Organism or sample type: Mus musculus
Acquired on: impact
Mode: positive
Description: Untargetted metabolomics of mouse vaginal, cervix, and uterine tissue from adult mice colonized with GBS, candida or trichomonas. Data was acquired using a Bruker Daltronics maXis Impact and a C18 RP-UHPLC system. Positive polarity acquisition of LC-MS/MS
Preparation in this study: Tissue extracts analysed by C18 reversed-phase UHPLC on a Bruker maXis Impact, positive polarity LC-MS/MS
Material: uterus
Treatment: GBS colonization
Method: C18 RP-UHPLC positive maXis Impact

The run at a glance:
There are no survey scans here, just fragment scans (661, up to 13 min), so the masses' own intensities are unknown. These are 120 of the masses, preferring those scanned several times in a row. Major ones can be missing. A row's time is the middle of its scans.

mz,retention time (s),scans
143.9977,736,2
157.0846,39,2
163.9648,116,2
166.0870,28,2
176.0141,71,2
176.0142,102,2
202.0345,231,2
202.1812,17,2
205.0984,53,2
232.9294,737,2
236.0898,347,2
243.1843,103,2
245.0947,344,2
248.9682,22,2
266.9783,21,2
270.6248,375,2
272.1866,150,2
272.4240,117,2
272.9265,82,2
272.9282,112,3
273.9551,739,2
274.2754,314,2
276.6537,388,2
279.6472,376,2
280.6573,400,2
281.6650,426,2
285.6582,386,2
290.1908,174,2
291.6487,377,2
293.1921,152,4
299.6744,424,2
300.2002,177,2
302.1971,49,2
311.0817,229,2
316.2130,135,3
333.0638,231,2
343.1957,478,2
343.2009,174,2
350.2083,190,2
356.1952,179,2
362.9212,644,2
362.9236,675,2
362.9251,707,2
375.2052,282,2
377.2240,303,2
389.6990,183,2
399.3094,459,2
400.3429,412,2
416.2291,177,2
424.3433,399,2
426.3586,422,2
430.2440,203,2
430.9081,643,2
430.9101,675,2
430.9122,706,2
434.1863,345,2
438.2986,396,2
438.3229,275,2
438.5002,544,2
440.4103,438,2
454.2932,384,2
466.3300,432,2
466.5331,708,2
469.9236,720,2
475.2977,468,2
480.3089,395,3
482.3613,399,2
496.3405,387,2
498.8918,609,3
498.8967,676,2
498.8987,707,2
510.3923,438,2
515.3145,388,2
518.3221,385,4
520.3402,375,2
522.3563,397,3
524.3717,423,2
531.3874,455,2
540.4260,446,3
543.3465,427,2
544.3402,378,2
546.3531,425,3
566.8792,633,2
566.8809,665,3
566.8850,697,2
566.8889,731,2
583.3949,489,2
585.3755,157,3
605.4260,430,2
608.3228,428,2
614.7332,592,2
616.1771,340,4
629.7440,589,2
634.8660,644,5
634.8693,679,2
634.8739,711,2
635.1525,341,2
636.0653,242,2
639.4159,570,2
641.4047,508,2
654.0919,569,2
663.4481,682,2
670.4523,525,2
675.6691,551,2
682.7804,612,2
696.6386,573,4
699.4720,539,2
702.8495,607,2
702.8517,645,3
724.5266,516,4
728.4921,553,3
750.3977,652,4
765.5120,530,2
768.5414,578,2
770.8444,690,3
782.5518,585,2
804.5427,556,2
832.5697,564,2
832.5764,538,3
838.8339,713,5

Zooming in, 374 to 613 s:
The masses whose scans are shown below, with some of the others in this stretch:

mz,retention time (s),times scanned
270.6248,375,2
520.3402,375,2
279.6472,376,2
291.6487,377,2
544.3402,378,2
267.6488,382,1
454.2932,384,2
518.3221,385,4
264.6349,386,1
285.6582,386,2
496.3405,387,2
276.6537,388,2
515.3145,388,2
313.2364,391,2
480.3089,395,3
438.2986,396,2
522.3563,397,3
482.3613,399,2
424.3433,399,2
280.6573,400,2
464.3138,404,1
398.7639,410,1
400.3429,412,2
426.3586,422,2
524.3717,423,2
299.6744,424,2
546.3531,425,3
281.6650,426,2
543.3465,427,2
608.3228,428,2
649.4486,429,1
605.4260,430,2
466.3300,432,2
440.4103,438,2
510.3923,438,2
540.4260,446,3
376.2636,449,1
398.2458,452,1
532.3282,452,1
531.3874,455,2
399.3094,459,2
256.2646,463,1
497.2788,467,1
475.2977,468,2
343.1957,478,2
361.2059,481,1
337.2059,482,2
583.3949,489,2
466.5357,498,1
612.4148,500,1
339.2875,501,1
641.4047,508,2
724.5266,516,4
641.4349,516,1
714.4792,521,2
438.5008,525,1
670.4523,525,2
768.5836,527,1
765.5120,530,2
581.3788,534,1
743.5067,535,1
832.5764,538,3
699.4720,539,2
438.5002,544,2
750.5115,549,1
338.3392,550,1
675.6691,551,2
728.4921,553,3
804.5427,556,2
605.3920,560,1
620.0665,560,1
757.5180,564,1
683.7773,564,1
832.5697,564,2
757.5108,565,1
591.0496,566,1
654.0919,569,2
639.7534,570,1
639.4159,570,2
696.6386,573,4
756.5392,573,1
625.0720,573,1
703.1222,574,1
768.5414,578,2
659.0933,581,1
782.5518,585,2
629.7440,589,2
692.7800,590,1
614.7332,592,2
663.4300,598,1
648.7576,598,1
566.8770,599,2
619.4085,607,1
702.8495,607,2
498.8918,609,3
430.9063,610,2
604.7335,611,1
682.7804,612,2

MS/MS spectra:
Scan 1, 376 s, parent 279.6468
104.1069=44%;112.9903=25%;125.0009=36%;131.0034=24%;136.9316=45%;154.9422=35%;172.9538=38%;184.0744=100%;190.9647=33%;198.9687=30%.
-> Not annotated.

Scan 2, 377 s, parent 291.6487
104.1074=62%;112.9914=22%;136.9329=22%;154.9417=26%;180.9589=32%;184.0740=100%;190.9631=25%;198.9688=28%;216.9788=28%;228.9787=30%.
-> No annotation.

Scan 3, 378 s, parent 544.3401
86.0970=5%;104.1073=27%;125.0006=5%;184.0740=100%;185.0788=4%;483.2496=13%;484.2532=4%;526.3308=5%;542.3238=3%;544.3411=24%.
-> Probably LPC 20:4, C28H50NO7P, as [M+H]+. Estimated probability 0.73.
Peak assignments: 86.0970 C5H12N+ | 104.1073 C5H14NO+ | 125.0006 C2H6O4P+ | 184.0740 C5H15NO4P+ | 526.3308 C28H49NO6P+ | 544.3411 precursor

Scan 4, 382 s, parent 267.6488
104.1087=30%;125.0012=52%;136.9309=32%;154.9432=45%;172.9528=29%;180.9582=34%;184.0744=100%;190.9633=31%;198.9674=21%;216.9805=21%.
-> Likely inorganic or metal-containing ion. This scan alone may not settle the call. Estimated probability 0.65.

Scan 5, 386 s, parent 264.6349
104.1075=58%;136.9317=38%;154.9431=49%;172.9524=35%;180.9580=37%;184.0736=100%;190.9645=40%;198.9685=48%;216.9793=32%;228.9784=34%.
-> Likely inorganic or metal-containing ion. This scan alone may not settle the call. Estimated probability 0.78.

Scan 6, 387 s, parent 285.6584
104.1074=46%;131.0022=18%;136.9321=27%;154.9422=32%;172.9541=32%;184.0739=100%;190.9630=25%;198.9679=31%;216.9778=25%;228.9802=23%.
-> Likely inorganic or metal-containing ion. This scan alone may not settle the call. Estimated probability 0.78.

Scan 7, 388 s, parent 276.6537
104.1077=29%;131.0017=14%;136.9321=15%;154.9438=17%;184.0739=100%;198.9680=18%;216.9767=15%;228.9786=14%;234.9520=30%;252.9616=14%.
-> No annotation.

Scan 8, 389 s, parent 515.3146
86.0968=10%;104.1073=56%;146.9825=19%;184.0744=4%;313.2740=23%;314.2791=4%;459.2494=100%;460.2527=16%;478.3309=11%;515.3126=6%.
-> No annotation.

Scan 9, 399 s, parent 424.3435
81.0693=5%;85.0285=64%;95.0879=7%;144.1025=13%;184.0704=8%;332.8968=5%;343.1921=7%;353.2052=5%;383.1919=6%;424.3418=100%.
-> Composition C25H46NO4+; not identified further. Estimated probability 0.96. Likely class: Fatty Acyls. This scan alone may not settle the call.
Peak assignments: 81.0693 C6H9+ | 85.0285 C4H5O2+ | 144.1025 C7H14NO2+ | 424.3418 precursor

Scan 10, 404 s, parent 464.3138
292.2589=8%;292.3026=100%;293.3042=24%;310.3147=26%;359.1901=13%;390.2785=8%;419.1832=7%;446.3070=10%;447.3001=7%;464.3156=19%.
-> Composition C23H47NO6P+; not identified further. This scan alone may not settle the call.

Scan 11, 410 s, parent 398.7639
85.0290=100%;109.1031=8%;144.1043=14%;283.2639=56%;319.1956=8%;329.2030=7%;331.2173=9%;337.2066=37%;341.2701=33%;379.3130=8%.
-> Unknown.

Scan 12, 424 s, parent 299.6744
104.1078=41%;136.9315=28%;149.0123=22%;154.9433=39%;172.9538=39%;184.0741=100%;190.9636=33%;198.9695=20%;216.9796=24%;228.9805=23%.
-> Unknown.

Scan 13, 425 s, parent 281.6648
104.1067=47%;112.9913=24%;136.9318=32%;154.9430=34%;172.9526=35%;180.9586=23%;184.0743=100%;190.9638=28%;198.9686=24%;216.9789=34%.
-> Likely inorganic or metal-containing ion. This scan alone may not settle the call. Estimated probability 0.57.

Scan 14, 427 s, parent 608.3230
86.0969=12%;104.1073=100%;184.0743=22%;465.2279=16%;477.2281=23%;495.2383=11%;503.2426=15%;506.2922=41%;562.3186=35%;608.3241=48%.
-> Mass differences fit CH2O2 to 562.3186.

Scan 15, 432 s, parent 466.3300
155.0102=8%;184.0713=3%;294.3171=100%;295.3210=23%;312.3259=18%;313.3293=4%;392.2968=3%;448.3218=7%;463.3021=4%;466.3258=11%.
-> Probably LPE O-18:1, C23H48NO6P, as [M+H]+. This scan alone may not settle the call. Estimated probability 0.84.
Peak assignments: 155.0102 C3H8O5P+ | 294.3171 C20H40N+ | 448.3218 C23H47NO5P+ | 466.3258 precursor

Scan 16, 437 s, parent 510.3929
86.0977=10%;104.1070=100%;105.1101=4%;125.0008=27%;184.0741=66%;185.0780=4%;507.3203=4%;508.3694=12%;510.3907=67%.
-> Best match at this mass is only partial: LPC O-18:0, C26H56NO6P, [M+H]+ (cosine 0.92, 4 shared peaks). Candidate ion formulas, none certain: C26H57NO6P+, score 0.72. If right, neutral C26H56NO6P, [M+H]+. Assuming C26H57NO6P+: assigned ions: 184.0741 C5H15NO4P+, 125.0008 C2H6O4P+, 104.1070 C5H14NO+, 86.0977 C5H12N+.

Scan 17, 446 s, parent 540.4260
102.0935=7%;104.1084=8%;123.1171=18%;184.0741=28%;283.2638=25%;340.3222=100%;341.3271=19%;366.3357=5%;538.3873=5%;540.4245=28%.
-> Likely formula C31H57NO6 ([M+H]+, ion C31H58NO6+). Estimated probability 0.76. Likely class: Fatty Acyls. This scan alone may not settle the call.
Structure candidates for C31H57NO6 [M+H]+, most likely first: 18% CCCCCCCCCCCCCCCC(=O)OCCN1C(C)(C)CC(OC(=O)CCC(=O)O)CC1(C)C (in silico) | 82% none of these
Peak assignments: 104.1084 C5H14NO+ | 123.1171 C9H15+ | 283.2638 C18H35O2+ | 340.3222 C21H42NO2+ | 540.4245 precursor

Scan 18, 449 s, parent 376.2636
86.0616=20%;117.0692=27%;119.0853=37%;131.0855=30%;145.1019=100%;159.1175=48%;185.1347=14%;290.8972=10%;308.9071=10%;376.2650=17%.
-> Composition C26H34NO+; not identified further. This scan alone may not settle the call. Estimated probability 0.92.
Peak assignments: 119.0853 C9H11+ | 131.0855 C10H11+ | 145.1019 C11H13+ | 159.1175 C12H15+ | 376.2650 precursor

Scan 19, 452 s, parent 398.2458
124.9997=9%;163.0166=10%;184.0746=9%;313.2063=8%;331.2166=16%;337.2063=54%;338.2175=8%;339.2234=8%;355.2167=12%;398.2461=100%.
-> Composition C26H33NNaO+; not identified further. Another ion of the same compound would help confirm this.

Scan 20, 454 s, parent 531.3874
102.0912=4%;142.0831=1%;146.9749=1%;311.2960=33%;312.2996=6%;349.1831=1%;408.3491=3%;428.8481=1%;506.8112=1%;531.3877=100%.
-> Likely formula C27H56O8 ([M+Na]+, ion C27H56NaO8+). Estimated probability 0.71. Likely class: Organooxygen compounds. Another ion of the same compound would help confirm this.
Peak assignments: 311.2960 C20H39O2+ | 531.3877 precursor

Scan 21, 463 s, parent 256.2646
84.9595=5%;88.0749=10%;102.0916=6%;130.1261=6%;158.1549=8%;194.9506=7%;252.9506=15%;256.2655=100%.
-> Composition C16H34NO+; not identified further. This scan alone may not settle the call.

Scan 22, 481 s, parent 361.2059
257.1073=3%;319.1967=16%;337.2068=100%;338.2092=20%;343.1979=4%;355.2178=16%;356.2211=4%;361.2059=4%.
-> Candidate ion formulas, none certain: C19H29N4OS+, score 0.12. Mass differences fit C2H2O to 319.1967.

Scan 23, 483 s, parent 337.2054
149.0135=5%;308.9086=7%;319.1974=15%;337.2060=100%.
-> Ion formula probably C19H30ClN2O+. This scan alone may not settle the call.

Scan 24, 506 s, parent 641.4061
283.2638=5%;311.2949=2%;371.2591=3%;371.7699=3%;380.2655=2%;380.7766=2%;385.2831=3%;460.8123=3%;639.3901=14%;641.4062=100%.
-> Ion formula probably C36H58NaO8+. This scan alone may not settle the call.

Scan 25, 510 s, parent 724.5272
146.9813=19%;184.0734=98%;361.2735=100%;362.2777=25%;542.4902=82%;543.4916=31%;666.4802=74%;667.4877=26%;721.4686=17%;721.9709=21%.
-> Composition C41H75NO7P+; not identified further.

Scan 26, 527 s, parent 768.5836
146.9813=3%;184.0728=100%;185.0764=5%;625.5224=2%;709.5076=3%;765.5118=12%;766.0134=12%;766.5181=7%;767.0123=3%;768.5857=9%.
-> Ion formula probably C44H81NO7P+. Estimated probability 0.89. Likely class: Glycerophospholipids. What was isolated is the M+2 isotope of that ion.

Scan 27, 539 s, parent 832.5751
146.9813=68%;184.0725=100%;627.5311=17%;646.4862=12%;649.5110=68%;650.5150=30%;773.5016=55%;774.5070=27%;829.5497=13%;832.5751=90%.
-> Ion formula probably C46H82NNaO8P+. What was isolated is the M+2 isotope of that ion. Estimated probability 0.59.

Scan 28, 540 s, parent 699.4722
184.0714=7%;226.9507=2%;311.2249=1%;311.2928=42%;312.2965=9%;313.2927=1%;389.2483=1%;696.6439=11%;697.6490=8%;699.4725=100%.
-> Ion formula probably C37H68N2O8P+. This scan alone may not settle the call.

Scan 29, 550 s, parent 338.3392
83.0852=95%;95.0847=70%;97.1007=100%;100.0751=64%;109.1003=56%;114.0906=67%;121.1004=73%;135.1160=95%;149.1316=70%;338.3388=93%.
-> No confident match or formula.

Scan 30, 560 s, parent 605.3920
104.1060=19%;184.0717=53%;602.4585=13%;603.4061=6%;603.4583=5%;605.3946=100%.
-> Ion formula probably C30H58N2O8P+. This scan alone may not settle the call.

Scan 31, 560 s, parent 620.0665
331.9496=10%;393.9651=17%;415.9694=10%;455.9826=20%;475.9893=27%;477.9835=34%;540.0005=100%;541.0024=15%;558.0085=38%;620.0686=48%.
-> Likely inorganic or metal-containing ion. Estimated probability 0.80.

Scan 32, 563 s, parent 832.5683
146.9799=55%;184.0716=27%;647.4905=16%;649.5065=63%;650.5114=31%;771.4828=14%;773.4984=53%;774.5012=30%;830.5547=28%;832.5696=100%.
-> Mass differences fit C3H9N to 773.4984.

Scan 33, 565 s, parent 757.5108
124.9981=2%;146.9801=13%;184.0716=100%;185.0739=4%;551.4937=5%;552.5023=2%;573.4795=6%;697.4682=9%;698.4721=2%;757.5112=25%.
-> Ion formula probably C40H74N2O9P+. This scan alone may not settle the call.

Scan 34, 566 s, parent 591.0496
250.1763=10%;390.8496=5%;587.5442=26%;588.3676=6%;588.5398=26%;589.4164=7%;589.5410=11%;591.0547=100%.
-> Likely inorganic or metal-containing ion. This scan alone may not settle the call. Estimated probability 0.75.

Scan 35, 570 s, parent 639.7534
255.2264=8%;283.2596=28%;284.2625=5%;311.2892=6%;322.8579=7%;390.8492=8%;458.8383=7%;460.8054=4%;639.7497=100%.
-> Likely inorganic or metal-containing ion. This scan alone may not settle the call. Estimated probability 0.78.

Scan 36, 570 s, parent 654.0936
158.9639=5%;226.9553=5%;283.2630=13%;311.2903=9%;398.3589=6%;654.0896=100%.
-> Likely inorganic or metal-containing ion. This scan alone may not settle the call. Estimated probability 0.59.

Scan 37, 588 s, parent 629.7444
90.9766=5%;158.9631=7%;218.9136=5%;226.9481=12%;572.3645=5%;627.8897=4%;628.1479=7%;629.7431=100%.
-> Likely inorganic or metal-containing ion. Estimated probability 0.80.

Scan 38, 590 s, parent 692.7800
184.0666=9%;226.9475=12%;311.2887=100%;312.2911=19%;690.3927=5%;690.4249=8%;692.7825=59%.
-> Likely inorganic or metal-containing ion. This scan alone may not settle the call. Estimated probability 0.75.

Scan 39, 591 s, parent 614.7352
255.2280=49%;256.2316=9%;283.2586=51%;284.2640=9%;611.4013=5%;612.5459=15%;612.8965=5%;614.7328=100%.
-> Likely inorganic or metal-containing ion. This scan alone may not settle the call. Estimated probability 0.68.

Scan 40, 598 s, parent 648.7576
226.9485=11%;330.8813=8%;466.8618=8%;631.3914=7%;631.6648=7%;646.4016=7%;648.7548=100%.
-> Likely inorganic or metal-containing ion. Estimated probability 0.65.

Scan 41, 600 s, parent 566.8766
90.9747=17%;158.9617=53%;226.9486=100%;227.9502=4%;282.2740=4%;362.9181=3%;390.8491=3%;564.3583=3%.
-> Likely inorganic or metal-containing ion. Estimated probability 0.80.

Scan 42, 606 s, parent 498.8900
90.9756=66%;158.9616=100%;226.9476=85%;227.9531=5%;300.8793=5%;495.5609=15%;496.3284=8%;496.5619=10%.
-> Likely inorganic or metal-containing ion. Estimated probability 0.80.

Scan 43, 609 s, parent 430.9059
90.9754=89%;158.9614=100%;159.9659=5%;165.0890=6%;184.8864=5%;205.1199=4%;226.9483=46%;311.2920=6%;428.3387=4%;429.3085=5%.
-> Likely inorganic or metal-containing ion. Estimated probability 0.80.

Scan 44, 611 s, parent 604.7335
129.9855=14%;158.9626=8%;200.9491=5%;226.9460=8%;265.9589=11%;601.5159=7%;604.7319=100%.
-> Likely inorganic or metal-containing ion. Estimated probability 0.80.

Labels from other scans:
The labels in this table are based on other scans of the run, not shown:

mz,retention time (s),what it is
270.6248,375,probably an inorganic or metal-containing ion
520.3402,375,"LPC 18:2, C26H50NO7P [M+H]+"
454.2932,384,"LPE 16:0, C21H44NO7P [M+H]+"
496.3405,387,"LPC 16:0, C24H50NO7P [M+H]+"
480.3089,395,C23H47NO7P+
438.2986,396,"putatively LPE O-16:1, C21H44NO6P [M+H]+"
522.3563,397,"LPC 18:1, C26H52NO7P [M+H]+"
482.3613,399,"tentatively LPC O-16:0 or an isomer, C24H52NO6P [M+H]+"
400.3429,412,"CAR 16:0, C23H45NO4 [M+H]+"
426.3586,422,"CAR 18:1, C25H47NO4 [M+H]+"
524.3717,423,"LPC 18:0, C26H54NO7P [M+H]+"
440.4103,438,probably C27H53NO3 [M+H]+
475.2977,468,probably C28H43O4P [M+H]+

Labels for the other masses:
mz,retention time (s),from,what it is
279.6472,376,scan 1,unknown
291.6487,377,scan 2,unknown
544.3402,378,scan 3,"likely LPC 20:4, C28H50NO7P [M+H]+"
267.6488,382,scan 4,probably an inorganic or metal-containing ion
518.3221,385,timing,probably [M+Na]+ of the molecule that gives 496.3405 (LPC 16:0)
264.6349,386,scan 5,probably an inorganic or metal-containing ion
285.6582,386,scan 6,probably an inorganic or metal-containing ion
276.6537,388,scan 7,unknown
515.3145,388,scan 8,unknown
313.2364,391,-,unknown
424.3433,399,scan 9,probably C25H46NO4+
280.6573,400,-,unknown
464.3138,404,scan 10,probably C23H47NO6P+
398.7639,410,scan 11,unknown
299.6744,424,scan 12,unknown
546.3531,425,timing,probably [M+Na]+ of the molecule that gives 524.3717 (LPC 18:0)
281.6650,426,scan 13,probably an inorganic or metal-containing ion
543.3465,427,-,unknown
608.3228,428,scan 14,unknown
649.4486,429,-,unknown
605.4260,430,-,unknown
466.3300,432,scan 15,"likely LPE O-18:1, C23H48NO6P [M+H]+"
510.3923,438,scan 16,unknown
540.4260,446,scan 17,probably C31H57NO6 [M+H]+
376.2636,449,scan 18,probably C26H34NO+
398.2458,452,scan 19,probably C26H33NNaO+
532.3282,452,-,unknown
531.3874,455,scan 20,probably C27H56O8 [M+Na]+
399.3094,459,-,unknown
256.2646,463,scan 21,probably C16H34NO+
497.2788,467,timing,probably [M+Na]+ of the molecule that gives 475.2977 (C28H43O4P)
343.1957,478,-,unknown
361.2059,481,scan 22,unknown
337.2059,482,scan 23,tentatively C19H30ClN2O+
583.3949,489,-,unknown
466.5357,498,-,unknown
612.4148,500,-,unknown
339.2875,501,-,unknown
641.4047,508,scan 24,tentatively C36H58NaO8+
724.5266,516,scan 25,probably C41H75NO7P+
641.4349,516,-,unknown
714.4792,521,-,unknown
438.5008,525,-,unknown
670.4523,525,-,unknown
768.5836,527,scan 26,perhaps an isotope peak of C44H81NO7P+
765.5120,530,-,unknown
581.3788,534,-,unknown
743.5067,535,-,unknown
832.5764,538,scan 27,perhaps an isotope peak of C46H82NNaO8P+
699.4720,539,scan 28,tentatively C37H68N2O8P+
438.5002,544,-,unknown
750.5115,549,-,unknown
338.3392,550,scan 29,unknown
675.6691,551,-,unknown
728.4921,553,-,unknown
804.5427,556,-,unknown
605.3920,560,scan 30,tentatively C30H58N2O8P+
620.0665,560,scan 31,probably an inorganic or metal-containing ion
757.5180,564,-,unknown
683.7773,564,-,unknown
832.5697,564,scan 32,unknown
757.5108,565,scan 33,tentatively C40H74N2O9P+
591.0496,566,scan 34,probably an inorganic or metal-containing ion
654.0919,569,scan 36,probably an inorganic or metal-containing ion
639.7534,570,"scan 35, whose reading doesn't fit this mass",unknown
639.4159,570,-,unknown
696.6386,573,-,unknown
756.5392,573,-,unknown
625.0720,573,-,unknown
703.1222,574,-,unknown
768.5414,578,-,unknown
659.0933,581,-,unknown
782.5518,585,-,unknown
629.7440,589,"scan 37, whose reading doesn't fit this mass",unknown
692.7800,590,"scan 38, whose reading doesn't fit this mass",unknown
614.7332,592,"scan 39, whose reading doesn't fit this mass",unknown
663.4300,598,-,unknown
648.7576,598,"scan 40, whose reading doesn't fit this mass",unknown
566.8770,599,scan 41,probably an inorganic or metal-containing ion
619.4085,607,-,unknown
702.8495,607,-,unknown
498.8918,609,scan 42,probably an inorganic or metal-containing ion
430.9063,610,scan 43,probably an inorganic or metal-containing ion
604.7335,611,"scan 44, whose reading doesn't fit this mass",unknown
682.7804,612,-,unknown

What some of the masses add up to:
- At 387 s, 2 masses probably come from one molecule, LPC 16:0 (C24H50NO7P): 496.3405 [M+H]+ and 518.3221 [M+Na]+.
- At 423 s, 2 masses probably come from one molecule, LPC 18:0 (C26H54NO7P): 524.3717 [M+H]+ and 546.3531 [M+Na]+.
- At 468 s, 2 masses probably come from one molecule, C28H43O4P: 475.2977 [M+H]+ and 497.2788 [M+Na]+.